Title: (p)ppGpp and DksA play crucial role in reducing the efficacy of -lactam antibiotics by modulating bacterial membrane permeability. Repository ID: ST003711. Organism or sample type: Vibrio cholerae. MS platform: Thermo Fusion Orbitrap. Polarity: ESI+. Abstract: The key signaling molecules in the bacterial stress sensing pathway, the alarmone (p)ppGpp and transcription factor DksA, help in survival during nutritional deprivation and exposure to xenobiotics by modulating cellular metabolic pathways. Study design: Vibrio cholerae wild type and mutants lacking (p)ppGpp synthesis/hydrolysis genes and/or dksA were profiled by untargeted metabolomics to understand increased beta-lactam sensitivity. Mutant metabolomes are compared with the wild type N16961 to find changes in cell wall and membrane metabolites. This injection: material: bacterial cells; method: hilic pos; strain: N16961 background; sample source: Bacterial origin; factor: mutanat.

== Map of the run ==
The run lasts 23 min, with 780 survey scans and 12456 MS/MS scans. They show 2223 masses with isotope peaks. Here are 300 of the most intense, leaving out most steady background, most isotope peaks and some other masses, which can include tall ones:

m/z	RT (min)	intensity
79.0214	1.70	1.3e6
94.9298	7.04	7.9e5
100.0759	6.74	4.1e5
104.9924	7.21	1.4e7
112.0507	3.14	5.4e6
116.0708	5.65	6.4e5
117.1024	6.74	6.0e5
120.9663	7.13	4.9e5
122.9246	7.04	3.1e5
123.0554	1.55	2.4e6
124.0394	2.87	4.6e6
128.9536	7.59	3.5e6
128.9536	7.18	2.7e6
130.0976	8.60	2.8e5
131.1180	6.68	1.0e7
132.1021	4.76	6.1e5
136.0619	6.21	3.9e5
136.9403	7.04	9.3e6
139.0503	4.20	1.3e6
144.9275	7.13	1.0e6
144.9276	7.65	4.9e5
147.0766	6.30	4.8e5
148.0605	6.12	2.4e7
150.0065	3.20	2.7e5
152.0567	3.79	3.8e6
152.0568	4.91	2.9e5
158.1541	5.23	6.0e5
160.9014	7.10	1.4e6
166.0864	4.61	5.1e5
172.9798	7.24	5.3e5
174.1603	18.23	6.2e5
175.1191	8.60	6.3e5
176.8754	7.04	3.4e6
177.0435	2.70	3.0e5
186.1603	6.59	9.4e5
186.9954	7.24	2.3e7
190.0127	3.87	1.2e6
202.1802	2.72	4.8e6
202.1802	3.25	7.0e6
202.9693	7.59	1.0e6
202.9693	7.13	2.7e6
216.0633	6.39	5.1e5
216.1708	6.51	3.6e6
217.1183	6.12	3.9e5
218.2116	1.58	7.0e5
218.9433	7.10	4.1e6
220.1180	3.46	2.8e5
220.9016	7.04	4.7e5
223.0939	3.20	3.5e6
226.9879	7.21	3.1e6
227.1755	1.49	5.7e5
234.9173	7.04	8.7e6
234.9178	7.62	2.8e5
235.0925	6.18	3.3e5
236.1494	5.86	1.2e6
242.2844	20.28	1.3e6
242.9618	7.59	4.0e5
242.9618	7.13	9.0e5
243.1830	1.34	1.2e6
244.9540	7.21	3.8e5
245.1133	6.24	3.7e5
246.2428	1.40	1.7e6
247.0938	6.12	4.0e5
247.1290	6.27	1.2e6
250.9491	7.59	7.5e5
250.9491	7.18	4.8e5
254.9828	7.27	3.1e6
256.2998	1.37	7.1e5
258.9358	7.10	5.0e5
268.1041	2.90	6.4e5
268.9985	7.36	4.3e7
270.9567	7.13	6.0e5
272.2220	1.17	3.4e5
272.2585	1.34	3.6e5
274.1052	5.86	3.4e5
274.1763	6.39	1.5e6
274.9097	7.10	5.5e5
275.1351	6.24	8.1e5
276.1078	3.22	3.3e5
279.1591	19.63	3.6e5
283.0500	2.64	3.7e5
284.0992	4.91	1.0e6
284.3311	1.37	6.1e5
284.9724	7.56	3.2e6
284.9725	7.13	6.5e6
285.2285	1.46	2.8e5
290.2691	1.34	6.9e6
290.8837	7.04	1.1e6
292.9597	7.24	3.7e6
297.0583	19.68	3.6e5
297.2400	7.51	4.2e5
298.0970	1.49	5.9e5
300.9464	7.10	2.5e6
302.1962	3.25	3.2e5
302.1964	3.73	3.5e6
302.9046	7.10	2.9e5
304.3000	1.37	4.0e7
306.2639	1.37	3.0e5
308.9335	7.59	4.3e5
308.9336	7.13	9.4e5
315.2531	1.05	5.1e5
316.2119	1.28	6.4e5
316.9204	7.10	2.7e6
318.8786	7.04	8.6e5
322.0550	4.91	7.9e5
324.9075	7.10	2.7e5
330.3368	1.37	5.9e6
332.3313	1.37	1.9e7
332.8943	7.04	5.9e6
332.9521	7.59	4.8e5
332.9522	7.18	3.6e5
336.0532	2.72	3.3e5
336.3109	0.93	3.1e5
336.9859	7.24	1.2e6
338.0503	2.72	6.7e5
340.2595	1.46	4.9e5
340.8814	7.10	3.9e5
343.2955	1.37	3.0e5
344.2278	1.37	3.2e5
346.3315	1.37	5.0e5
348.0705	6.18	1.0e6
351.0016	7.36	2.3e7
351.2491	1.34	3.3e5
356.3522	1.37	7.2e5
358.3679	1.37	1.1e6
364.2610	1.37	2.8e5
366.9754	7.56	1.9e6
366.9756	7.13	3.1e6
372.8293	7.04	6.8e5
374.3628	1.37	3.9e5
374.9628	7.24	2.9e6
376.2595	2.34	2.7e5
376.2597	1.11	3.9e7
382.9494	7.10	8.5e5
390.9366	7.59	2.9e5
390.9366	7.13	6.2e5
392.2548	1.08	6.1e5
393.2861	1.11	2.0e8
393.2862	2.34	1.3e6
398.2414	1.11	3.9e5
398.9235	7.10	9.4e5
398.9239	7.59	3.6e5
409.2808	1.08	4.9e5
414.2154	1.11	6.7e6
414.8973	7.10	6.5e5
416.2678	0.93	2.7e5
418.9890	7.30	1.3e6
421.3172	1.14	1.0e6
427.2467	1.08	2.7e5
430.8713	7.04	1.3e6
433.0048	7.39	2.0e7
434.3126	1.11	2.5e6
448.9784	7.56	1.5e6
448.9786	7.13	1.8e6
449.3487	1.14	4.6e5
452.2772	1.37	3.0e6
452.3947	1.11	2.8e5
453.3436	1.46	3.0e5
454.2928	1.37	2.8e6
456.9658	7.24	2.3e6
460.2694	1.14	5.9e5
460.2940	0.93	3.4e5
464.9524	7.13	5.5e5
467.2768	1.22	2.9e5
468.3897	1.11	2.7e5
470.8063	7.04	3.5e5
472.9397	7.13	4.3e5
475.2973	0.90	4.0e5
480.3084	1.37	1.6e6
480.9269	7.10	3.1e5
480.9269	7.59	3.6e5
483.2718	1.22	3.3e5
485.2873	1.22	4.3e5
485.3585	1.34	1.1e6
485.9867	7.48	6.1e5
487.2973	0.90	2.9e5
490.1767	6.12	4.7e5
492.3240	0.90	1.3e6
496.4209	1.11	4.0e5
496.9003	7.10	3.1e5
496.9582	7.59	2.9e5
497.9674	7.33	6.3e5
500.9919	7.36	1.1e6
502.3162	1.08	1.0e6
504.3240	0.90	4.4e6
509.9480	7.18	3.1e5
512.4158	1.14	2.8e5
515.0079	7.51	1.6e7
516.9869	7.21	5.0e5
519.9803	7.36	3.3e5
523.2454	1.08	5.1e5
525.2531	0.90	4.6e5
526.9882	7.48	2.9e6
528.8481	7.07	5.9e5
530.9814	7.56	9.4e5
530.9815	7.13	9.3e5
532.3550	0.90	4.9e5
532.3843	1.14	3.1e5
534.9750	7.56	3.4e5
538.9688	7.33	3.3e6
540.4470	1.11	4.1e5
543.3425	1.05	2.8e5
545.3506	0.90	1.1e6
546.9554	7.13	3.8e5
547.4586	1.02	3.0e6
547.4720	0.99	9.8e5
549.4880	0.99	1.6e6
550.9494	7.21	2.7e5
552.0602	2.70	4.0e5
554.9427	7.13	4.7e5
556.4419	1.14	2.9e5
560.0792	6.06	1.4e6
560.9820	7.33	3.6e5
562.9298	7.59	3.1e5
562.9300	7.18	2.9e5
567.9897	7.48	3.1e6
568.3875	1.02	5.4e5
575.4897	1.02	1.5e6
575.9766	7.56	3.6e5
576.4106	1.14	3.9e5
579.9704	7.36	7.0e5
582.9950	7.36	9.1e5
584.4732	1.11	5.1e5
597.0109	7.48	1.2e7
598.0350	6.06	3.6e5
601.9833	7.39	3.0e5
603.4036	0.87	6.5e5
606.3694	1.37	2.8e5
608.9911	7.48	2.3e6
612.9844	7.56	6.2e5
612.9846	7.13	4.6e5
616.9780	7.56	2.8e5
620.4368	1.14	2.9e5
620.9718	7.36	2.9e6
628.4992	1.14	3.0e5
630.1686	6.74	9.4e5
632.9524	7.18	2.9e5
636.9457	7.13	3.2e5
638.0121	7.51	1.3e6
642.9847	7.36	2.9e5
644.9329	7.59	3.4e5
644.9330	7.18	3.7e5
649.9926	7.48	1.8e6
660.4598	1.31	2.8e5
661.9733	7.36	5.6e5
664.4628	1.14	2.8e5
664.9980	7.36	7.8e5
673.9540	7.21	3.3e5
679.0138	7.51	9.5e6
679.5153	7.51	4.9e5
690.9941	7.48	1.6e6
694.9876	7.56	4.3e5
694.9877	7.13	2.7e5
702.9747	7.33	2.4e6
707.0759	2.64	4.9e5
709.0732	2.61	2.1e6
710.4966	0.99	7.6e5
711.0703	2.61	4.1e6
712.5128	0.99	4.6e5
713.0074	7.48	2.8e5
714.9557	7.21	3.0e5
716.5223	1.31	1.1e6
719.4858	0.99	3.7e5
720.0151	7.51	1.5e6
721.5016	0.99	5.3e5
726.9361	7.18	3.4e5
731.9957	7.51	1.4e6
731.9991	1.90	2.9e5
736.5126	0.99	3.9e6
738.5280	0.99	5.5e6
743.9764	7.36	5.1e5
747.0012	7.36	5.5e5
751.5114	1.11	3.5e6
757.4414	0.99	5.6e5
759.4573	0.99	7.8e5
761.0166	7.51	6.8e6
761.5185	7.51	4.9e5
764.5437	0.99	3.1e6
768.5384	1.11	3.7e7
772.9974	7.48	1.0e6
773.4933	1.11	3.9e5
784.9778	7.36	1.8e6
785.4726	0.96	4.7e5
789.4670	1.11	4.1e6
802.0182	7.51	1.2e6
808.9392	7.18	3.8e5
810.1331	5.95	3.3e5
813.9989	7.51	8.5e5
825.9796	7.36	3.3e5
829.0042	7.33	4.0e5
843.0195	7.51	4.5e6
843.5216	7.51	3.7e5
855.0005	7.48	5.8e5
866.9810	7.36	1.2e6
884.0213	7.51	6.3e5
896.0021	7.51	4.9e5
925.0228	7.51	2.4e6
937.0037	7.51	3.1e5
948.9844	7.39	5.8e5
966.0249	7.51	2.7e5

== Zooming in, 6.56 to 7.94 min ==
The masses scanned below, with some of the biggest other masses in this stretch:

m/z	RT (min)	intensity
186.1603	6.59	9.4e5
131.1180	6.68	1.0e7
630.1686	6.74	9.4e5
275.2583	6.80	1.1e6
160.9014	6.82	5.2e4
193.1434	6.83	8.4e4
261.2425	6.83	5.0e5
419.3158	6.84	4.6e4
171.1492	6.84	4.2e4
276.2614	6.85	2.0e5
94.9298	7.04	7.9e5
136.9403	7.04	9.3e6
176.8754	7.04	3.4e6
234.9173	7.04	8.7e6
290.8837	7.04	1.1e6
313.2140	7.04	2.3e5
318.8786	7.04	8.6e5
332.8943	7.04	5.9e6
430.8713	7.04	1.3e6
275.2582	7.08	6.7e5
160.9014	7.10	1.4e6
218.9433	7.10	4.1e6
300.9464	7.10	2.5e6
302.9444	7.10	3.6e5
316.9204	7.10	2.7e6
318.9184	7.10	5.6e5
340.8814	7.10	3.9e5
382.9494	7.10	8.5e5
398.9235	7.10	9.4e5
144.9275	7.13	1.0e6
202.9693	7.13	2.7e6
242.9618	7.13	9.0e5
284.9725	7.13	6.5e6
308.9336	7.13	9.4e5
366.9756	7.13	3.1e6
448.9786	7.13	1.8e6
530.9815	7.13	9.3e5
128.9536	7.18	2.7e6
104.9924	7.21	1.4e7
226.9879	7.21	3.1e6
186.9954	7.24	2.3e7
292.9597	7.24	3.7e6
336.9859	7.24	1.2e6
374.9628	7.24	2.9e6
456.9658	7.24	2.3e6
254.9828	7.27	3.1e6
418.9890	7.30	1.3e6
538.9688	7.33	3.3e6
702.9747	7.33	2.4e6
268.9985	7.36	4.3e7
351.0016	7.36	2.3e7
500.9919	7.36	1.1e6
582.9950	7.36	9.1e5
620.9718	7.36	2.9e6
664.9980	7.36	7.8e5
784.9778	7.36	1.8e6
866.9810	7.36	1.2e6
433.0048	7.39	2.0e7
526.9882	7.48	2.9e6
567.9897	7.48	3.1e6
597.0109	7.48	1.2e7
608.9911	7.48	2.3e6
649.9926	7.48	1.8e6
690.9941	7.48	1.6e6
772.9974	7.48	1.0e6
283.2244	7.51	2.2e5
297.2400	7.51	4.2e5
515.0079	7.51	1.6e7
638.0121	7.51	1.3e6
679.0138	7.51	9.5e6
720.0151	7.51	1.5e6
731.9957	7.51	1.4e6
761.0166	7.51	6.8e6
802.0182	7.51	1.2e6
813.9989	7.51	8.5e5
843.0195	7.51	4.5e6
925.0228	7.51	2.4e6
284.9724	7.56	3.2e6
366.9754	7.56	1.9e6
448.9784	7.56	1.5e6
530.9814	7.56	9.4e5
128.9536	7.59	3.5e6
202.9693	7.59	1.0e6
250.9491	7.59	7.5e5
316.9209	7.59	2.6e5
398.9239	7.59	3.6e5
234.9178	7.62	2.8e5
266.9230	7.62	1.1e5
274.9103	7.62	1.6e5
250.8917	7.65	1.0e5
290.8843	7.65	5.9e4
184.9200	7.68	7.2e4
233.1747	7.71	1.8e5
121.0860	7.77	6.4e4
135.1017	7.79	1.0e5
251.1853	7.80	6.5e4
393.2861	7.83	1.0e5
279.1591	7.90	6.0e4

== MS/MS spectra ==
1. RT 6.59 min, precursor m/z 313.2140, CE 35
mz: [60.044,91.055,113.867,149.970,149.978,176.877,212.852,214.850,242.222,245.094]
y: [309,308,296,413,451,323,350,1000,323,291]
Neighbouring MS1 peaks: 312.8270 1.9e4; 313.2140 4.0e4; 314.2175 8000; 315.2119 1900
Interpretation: The ion is C16H34KO3+. This ion alone may not settle the call. Some main peaks are unassigned, so the spectrum may be mixed.

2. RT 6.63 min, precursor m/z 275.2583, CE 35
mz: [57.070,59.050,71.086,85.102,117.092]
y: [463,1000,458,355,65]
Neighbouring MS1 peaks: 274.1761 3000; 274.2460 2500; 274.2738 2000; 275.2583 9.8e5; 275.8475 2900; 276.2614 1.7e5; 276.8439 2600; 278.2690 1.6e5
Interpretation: Likely formula C16H34O3 ([M+H]+, ion C16H35O3+).
Ranked candidates for C16H34O3 [M+H]+: 11% 1-(1-decoxypropan-2-yloxy)propan-2-ol, CCCCCCCCCCOCC(C)OCC(C)O | 8% CC(C)CCCC(C)CCOCC(C)OCC(C)O (in silico) | 81% other
Annotated peaks: 57.070 C4H9+ | 59.050 C3H7O+ | 71.086 C5H11+ | 85.102 C6H13+ | 117.092 C6H13O2+

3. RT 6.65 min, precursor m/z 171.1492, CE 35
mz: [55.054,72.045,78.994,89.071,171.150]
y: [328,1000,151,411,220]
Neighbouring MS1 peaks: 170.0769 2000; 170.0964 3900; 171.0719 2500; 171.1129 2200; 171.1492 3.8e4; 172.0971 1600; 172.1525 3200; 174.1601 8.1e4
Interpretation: Likely formula C9H18N2O ([M+H]+, ion C9H19N2O+).
Ranked candidates for C9H18N2O [M+H]+: 29% 3-Cyclohexyl-1,1-dimethylurea, CN(C)C(=O)NC1CCCCC1 | 4% N,N,4,4,6-pentamethyl-5,6-dihydro-1,3-oxazin-2-amine, CC1CC(C)(C)N=C(N(C)C)O1 | 67% other
Annotated peaks: 55.054 C4H7+ | 72.045 C3H6NO+ (C6H13N lost) | 89.071 C3H9N2O+ (C6H10 lost) | 171.150 precursor

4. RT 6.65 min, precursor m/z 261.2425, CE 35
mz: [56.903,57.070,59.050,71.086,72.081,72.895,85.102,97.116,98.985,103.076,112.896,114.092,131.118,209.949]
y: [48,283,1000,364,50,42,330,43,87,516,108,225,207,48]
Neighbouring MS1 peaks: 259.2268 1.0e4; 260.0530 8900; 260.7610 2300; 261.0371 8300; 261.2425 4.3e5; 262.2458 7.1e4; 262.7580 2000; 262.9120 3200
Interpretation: Likely formula C15H32O3 ([M+H]+, ion C15H33O3+). Class: Organooxygen compounds.
Ranked candidates for C15H32O3 [M+H]+: 45% 1-[2-(2-methoxyethoxy)ethoxy]decane, CCCCCCCCCCOCCOCCOC | 55% other
Annotated peaks: 57.070 C4H9+ | 59.050 C3H7O+ | 71.086 C5H11+ | 85.102 C6H13+ | 103.076 C5H11O2+

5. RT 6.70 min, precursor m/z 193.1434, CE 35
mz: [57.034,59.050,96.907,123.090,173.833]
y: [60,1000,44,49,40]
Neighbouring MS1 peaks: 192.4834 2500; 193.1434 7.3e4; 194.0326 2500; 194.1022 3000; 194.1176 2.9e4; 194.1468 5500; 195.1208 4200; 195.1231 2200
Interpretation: The ion is C9H21O4+.
Ranked candidates for C9H20O4 [M+H]+: 26% 2-[2-(2-hydroxypropoxy)propoxy]propan-1-ol, CC(O)COC(C)COC(C)CO | 4% CC(CO)OCCCOCCCO (in silico) | 70% other
Annotated peaks: 57.034 C3H5O+ | 59.050 C3H7O+

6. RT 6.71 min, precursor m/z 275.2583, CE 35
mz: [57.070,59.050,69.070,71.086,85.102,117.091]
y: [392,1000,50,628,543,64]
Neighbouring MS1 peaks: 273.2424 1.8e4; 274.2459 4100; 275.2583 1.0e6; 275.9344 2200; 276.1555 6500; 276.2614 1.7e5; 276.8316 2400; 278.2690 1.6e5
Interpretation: Likely formula C16H34O3 ([M+H]+, ion C16H35O3+).
Ranked candidates for C16H34O3 [M+H]+: 11% 1-(1-decoxypropan-2-yloxy)propan-2-ol, CCCCCCCCCCOCC(C)OCC(C)O | 8% CC(C)CCCC(C)CCOCC(C)OCC(C)O (in silico) | 81% other
Annotated peaks: 57.070 C4H9+ | 59.050 C3H7O+ | 69.070 C5H9+ | 71.086 C5H11+ | 85.102 C6H13+ | 117.091 C6H13O2+

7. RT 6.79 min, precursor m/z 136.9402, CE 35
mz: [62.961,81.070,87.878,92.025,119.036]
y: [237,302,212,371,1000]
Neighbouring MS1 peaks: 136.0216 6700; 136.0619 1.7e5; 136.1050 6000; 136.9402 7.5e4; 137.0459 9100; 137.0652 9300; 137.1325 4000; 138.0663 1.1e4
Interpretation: No annotation.

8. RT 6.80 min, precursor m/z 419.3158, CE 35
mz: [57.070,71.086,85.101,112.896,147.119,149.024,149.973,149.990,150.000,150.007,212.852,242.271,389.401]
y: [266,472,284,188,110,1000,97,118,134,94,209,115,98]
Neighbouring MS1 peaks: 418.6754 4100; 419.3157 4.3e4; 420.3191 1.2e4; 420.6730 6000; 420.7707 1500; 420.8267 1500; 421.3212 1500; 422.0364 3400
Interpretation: Likely formula C26H42O4 ([M+H]+, ion C26H43O4+). Class: Benzene and substituted derivatives. This scan alone may not settle the call.
Ranked candidates for C26H42O4 [M+H]+: 39% Maxacalcitol, C=C1C(=CC=C2CCCC3(C)C2CCC3C(C)OCCC(C)(C)O)CC(O)CC1O | 10% Diisononyl phthalate, CC(C)CCCCCCOC(=O)c1ccccc1C(=O)OCCCCCCC(C)C | 5% Octyl decyl phthalate, CCCCCCCCCCOC(=O)c1ccccc1C(=O)OCCCCCCCC | 3% Dinonyl phthalate, CCCCCCCCCOC(=O)c1ccccc1C(=O)OCCCCCCCCC | 43% other
Annotated peaks: 57.070 C4H9+ | 71.086 C5H11+ | 85.101 C6H13+ | 149.024 C8H5O3+

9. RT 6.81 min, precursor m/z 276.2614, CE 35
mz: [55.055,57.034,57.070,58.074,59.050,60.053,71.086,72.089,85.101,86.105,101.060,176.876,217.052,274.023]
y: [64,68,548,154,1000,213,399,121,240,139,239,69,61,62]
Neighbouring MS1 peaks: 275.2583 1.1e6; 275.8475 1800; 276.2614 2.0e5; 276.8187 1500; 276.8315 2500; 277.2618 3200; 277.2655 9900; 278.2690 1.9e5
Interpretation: Likely formula C16H34O3 ([M+H]+, ion C16H35O3+). What was isolated is the M+1 isotope of that ion.

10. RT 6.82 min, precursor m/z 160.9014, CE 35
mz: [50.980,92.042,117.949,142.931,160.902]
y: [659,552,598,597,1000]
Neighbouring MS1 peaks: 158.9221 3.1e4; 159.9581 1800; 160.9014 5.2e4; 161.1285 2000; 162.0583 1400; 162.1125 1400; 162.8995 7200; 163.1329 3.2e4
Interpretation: Likely inorganic or metal-containing ion.

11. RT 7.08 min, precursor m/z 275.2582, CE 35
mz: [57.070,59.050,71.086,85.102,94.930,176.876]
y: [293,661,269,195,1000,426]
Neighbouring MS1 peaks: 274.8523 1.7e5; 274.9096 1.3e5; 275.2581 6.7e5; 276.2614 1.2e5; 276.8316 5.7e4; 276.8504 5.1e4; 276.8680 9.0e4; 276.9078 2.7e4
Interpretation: Likely formula C16H34O3 ([M+H]+, ion C16H35O3+). Some main peaks are unassigned, so the spectrum may be mixed.

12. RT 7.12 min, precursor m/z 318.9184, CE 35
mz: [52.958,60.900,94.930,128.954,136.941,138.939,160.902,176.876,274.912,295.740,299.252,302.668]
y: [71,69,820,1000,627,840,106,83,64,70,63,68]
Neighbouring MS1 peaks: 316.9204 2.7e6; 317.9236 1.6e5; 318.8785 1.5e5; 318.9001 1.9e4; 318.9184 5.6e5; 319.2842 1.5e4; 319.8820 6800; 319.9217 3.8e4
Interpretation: Likely inorganic or metal-containing ion.

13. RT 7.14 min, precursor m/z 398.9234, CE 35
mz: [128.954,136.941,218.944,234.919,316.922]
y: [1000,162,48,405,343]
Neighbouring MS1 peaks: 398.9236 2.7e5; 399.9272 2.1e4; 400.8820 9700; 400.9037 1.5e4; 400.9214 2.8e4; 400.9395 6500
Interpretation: Likely inorganic or metal-containing ion.

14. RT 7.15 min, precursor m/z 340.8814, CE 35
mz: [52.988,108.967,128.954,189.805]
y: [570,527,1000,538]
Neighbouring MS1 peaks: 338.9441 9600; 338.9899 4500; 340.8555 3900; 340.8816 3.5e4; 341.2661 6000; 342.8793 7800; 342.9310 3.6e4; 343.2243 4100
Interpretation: Likely inorganic or metal-containing ion.

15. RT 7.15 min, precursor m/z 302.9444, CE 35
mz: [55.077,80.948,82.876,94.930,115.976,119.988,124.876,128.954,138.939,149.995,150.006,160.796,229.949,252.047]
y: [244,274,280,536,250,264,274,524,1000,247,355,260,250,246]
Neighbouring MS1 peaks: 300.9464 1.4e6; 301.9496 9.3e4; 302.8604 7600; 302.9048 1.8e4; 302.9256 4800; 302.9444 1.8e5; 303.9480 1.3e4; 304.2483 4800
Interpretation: Likely inorganic or metal-containing ion.

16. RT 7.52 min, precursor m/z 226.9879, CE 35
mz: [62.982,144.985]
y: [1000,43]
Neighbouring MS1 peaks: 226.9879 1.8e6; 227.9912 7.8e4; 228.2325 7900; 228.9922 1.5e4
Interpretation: Likely salt cluster ion: C4H7O5Na4+.

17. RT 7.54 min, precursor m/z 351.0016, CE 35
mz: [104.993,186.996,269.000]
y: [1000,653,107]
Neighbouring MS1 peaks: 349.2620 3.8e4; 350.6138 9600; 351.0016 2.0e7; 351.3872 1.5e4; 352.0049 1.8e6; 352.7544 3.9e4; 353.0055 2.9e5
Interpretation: Likely salt cluster ion: C8H12O8Na5+.

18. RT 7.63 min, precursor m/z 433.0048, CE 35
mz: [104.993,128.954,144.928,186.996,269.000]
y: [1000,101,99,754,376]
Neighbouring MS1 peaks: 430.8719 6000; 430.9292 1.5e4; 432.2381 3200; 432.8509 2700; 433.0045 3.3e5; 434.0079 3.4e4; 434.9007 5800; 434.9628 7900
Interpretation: Likely salt cluster ion: C10H15O10Na6+.

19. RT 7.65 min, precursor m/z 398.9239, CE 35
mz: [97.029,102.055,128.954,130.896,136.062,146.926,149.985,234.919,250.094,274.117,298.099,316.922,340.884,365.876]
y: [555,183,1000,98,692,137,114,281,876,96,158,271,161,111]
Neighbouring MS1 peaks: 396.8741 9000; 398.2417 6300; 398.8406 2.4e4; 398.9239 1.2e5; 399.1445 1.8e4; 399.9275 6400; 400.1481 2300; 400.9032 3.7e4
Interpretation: Likely inorganic or metal-containing ion. This scan alone may not settle the call.

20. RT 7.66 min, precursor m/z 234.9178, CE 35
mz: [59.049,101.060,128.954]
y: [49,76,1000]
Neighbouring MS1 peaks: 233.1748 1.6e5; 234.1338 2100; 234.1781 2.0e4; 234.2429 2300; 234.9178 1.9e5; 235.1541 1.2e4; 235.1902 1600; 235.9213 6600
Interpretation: Likely inorganic or metal-containing ion.

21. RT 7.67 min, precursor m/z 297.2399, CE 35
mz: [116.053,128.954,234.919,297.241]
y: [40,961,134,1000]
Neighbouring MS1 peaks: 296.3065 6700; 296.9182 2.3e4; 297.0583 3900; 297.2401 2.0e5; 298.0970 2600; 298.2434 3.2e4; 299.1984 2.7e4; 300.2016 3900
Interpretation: Best ion formula, uncertain: C16H34NaO3+. This ion alone may not settle the call. Some main peaks are unassigned, so the spectrum may be mixed.

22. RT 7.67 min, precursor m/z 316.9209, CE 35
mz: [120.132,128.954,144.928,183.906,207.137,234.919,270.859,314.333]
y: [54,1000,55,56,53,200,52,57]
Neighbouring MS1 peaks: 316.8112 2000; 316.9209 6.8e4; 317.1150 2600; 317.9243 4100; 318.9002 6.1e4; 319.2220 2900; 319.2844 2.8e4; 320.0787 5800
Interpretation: Likely inorganic or metal-containing ion. This scan alone may not settle the call.

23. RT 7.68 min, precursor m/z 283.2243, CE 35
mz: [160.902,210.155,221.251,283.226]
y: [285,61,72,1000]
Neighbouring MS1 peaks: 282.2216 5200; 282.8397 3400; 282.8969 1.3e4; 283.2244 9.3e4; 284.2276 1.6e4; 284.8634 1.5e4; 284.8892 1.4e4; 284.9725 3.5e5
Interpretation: Best ion formula, uncertain: C15H32NaO3+. This ion alone may not settle the call.

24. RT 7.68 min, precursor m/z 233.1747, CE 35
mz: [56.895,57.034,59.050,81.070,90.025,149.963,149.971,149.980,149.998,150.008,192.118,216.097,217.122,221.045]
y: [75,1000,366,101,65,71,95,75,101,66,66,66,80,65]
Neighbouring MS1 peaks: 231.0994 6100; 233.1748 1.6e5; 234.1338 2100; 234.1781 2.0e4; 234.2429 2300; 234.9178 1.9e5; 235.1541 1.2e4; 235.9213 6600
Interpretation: The ion is C12H25O4+. This scan alone may not settle the call.
Annotated peaks: 57.034 C3H5O+ | 59.050 C3H7O+ | 81.070 C6H9+

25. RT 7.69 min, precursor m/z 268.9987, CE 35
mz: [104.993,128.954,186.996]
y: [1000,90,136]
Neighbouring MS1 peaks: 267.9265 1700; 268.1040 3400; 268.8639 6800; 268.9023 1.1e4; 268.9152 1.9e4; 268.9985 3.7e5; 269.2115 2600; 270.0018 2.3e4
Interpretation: Likely salt cluster ion: C6H9O6Na4+.

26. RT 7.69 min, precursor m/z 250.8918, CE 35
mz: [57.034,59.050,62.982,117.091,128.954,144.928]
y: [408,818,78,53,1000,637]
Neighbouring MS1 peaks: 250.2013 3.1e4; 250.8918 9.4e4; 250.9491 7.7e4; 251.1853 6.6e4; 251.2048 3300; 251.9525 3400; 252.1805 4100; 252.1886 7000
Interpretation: Unassigned. The spectrum may be mixed.

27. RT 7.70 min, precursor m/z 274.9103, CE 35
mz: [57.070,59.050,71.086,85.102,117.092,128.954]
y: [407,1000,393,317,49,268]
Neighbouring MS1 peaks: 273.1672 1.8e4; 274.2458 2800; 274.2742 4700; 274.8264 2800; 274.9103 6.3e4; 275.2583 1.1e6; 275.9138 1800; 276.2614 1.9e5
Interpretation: No annotation. The spectrum may be mixed.

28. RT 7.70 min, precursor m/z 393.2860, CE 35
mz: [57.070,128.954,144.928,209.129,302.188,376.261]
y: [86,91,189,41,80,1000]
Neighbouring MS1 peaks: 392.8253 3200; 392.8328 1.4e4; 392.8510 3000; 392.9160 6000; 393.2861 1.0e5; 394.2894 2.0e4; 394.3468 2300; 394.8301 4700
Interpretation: [M+NH4]+ of C21H33N3O3; best candidate, uncertain: CC(C)(C)C(=O)Nc1cc(NC(=O)C(C)(C)C)cc(NC(=O)C(C)(C)C)c1. Class: Benzene and substituted derivatives. This scan alone may not settle the call.
Ranked candidates for C21H33N3O3 [M+NH4]+: 56% CC(C)(C)C(=O)Nc1cc(NC(=O)C(C)(C)C)cc(NC(=O)C(C)(C)C)c1 | 44% other
Annotated peaks: 57.070 C4H9+ | 209.129 C11H17N2O2+ | 376.261 C21H34N3O3+ (NH3 lost)

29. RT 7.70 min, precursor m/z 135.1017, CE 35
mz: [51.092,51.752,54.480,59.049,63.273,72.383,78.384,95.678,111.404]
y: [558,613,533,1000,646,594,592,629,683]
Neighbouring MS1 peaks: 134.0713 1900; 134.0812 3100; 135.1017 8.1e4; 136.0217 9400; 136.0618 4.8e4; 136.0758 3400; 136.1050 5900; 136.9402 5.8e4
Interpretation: The ion is C6H15O3+. This scan alone may not settle the call. Some main peaks are unassigned, so the spectrum may be mixed.

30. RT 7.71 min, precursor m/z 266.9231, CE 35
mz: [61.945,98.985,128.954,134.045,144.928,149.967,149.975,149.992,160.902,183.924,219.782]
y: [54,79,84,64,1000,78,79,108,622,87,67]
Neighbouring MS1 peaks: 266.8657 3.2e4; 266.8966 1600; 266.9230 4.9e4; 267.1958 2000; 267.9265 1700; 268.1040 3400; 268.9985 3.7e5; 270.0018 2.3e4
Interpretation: Likely inorganic or metal-containing ion.

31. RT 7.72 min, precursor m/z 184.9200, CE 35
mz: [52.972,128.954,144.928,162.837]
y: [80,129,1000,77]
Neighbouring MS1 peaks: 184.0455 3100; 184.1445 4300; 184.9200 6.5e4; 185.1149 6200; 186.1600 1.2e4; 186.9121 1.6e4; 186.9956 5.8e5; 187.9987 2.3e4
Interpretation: Likely inorganic or metal-containing ion.

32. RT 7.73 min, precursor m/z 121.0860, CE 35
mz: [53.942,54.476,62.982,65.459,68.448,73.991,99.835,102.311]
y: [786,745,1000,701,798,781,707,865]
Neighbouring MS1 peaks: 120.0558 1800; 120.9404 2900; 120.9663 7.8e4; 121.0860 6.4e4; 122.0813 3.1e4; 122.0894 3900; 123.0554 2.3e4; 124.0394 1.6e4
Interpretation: Best ion formula, uncertain: C5H13O3+. Some main peaks are unassigned, so the spectrum may be mixed. The spectrum may be mixed.

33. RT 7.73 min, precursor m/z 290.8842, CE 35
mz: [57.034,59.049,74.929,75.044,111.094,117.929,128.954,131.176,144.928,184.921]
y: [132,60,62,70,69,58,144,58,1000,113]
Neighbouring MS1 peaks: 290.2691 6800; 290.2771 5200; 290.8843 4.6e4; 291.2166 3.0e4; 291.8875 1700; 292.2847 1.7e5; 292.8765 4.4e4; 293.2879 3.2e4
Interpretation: Likely inorganic or metal-containing ion. This scan alone may not settle the call.

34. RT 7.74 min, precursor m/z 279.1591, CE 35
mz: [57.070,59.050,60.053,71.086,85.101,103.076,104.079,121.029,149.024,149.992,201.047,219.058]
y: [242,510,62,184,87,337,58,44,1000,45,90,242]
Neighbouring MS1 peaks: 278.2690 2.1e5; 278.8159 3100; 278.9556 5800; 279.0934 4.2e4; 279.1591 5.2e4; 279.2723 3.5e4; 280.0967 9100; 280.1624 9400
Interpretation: Likely formula C16H22O4 ([M+H]+, ion C16H23O4+). Class: Benzene and substituted derivatives. The spectrum may be mixed.
Ranked candidates for C16H22O4 [M+H]+: 16% Octyl hydrogen phthalate, CCCCCCCCOC(=O)c1ccccc1C(=O)O | 6% Dibutyl phthalate, CCCCOC(=O)c1ccccc1C(=O)OCCCC | 6% Diisobutyl phthalate, CC(C)COC(=O)c1ccccc1C(=O)OCC(C)C | 72% other
Annotated peaks: 57.070 C4H9+ | 59.050 C3H7O+ | 71.086 C5H11+ | 85.101 C6H13+ | 103.076 C5H11O2+ | 121.029 C7H5O2+ | 149.024 C8H5O3+

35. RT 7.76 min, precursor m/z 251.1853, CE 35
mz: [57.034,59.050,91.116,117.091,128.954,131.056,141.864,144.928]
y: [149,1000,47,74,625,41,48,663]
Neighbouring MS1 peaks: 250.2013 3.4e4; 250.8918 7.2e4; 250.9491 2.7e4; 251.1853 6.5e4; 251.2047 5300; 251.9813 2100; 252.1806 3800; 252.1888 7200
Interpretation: Likely formula C12H26O5 ([M+H]+, ion C12H27O5+). Some main peaks are unassigned, so the spectrum may be mixed. The spectrum may be mixed.

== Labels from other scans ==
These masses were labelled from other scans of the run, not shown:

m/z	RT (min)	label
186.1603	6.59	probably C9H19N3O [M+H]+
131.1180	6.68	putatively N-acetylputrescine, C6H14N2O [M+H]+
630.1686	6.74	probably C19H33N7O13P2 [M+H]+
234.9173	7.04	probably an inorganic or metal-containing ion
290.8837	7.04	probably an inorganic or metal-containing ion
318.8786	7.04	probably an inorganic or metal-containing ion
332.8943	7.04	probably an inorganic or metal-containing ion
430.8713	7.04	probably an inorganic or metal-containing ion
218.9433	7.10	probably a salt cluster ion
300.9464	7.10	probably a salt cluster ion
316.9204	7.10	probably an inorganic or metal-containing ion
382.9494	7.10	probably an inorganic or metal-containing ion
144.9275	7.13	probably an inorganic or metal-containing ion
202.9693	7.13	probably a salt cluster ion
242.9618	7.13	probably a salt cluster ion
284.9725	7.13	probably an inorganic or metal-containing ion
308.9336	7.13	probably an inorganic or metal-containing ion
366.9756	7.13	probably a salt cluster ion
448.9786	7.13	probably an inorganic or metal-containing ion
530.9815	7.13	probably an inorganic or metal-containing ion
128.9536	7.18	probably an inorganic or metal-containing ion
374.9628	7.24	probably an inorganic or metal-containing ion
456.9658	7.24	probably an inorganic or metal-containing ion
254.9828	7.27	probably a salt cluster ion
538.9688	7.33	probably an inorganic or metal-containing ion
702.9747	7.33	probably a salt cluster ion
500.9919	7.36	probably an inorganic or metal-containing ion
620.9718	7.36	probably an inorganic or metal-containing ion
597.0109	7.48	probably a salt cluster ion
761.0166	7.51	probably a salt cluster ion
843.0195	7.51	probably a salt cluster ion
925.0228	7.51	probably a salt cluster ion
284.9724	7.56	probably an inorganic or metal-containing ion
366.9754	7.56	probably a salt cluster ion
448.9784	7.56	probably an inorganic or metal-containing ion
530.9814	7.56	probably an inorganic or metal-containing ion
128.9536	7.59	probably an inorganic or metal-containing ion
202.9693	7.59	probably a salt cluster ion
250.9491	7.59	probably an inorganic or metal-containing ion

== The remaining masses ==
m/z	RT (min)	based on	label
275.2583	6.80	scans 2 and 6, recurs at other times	probably C16H34O3 [M+H]+ (perhaps background, or a peak's tail)
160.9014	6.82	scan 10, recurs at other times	probably an inorganic or metal-containing ion (perhaps background, or a peak's tail)
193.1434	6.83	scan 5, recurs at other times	C9H21O4+ (perhaps background, or a peak's tail)
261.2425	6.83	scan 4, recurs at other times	probably C15H32O3 [M+H]+ (perhaps background, or a peak's tail)
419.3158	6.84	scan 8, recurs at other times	probably C26H42O4 [M+H]+ (perhaps background, or a peak's tail)
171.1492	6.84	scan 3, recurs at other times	probably C9H18N2O [M+H]+ (perhaps background, or a peak's tail)
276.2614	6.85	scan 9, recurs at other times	perhaps an isotope peak of C16H35O3+ (perhaps background, or a peak's tail)
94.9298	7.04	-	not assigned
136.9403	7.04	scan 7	not assigned
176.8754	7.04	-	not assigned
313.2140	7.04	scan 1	probably C16H34KO3+ (the spectrum may be mixed)
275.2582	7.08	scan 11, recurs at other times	probably C16H34O3 [M+H]+ (the spectrum may be mixed) (perhaps background, or a peak's tail)
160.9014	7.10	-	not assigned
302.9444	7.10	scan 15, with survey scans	probably an isotope peak of 300.9464
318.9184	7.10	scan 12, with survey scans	probably an isotope peak of 316.9204
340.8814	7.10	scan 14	probably an inorganic or metal-containing ion
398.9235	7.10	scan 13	probably an inorganic or metal-containing ion
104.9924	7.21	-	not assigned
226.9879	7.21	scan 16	probably a salt cluster ion
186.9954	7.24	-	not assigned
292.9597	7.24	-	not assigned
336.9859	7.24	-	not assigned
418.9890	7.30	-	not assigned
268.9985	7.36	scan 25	probably a salt cluster ion
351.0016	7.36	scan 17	probably a salt cluster ion
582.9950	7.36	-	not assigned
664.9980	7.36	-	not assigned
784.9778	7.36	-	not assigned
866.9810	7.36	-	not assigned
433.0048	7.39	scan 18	probably a salt cluster ion
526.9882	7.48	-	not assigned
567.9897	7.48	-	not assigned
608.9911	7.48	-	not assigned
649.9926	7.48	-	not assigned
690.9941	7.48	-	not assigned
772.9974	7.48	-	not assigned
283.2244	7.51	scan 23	tentatively C15H32NaO3+
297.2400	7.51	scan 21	tentatively C16H34NaO3+ (the spectrum may be mixed)
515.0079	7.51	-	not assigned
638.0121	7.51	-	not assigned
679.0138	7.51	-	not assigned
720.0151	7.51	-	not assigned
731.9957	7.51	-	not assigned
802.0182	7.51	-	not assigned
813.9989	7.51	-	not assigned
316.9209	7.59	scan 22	probably an inorganic or metal-containing ion
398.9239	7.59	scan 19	probably an inorganic or metal-containing ion
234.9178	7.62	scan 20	probably an inorganic or metal-containing ion
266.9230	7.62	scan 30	probably an inorganic or metal-containing ion
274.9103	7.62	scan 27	not assigned
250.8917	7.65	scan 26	not assigned
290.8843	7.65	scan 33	probably an inorganic or metal-containing ion
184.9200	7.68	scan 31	probably an inorganic or metal-containing ion
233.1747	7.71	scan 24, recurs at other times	probably C12H25O4+ (perhaps background, or a peak's tail)
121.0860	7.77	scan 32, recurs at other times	tentatively C5H13O3+ (the spectrum may be mixed) (perhaps background, or a peak's tail)
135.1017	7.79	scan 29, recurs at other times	probably C6H15O3+ (the spectrum may be mixed) (perhaps background, or a peak's tail)
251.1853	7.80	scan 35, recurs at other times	probably C12H26O5 [M+H]+ (the spectrum may be mixed) (perhaps background, or a peak's tail)
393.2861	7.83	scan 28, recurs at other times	tentatively CC(C)(C)C(=O)Nc1cc(NC(=O)C(C)(C)C)cc(NC(=O)C(C)(C)C)c1, C21H33N3O3 [M+NH4]+, usually a lab contaminant (perhaps background, or a peak's tail)
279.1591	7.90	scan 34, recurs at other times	probably C16H22O4 [M+H]+ (the spectrum may be mixed) (perhaps background, or a peak's tail)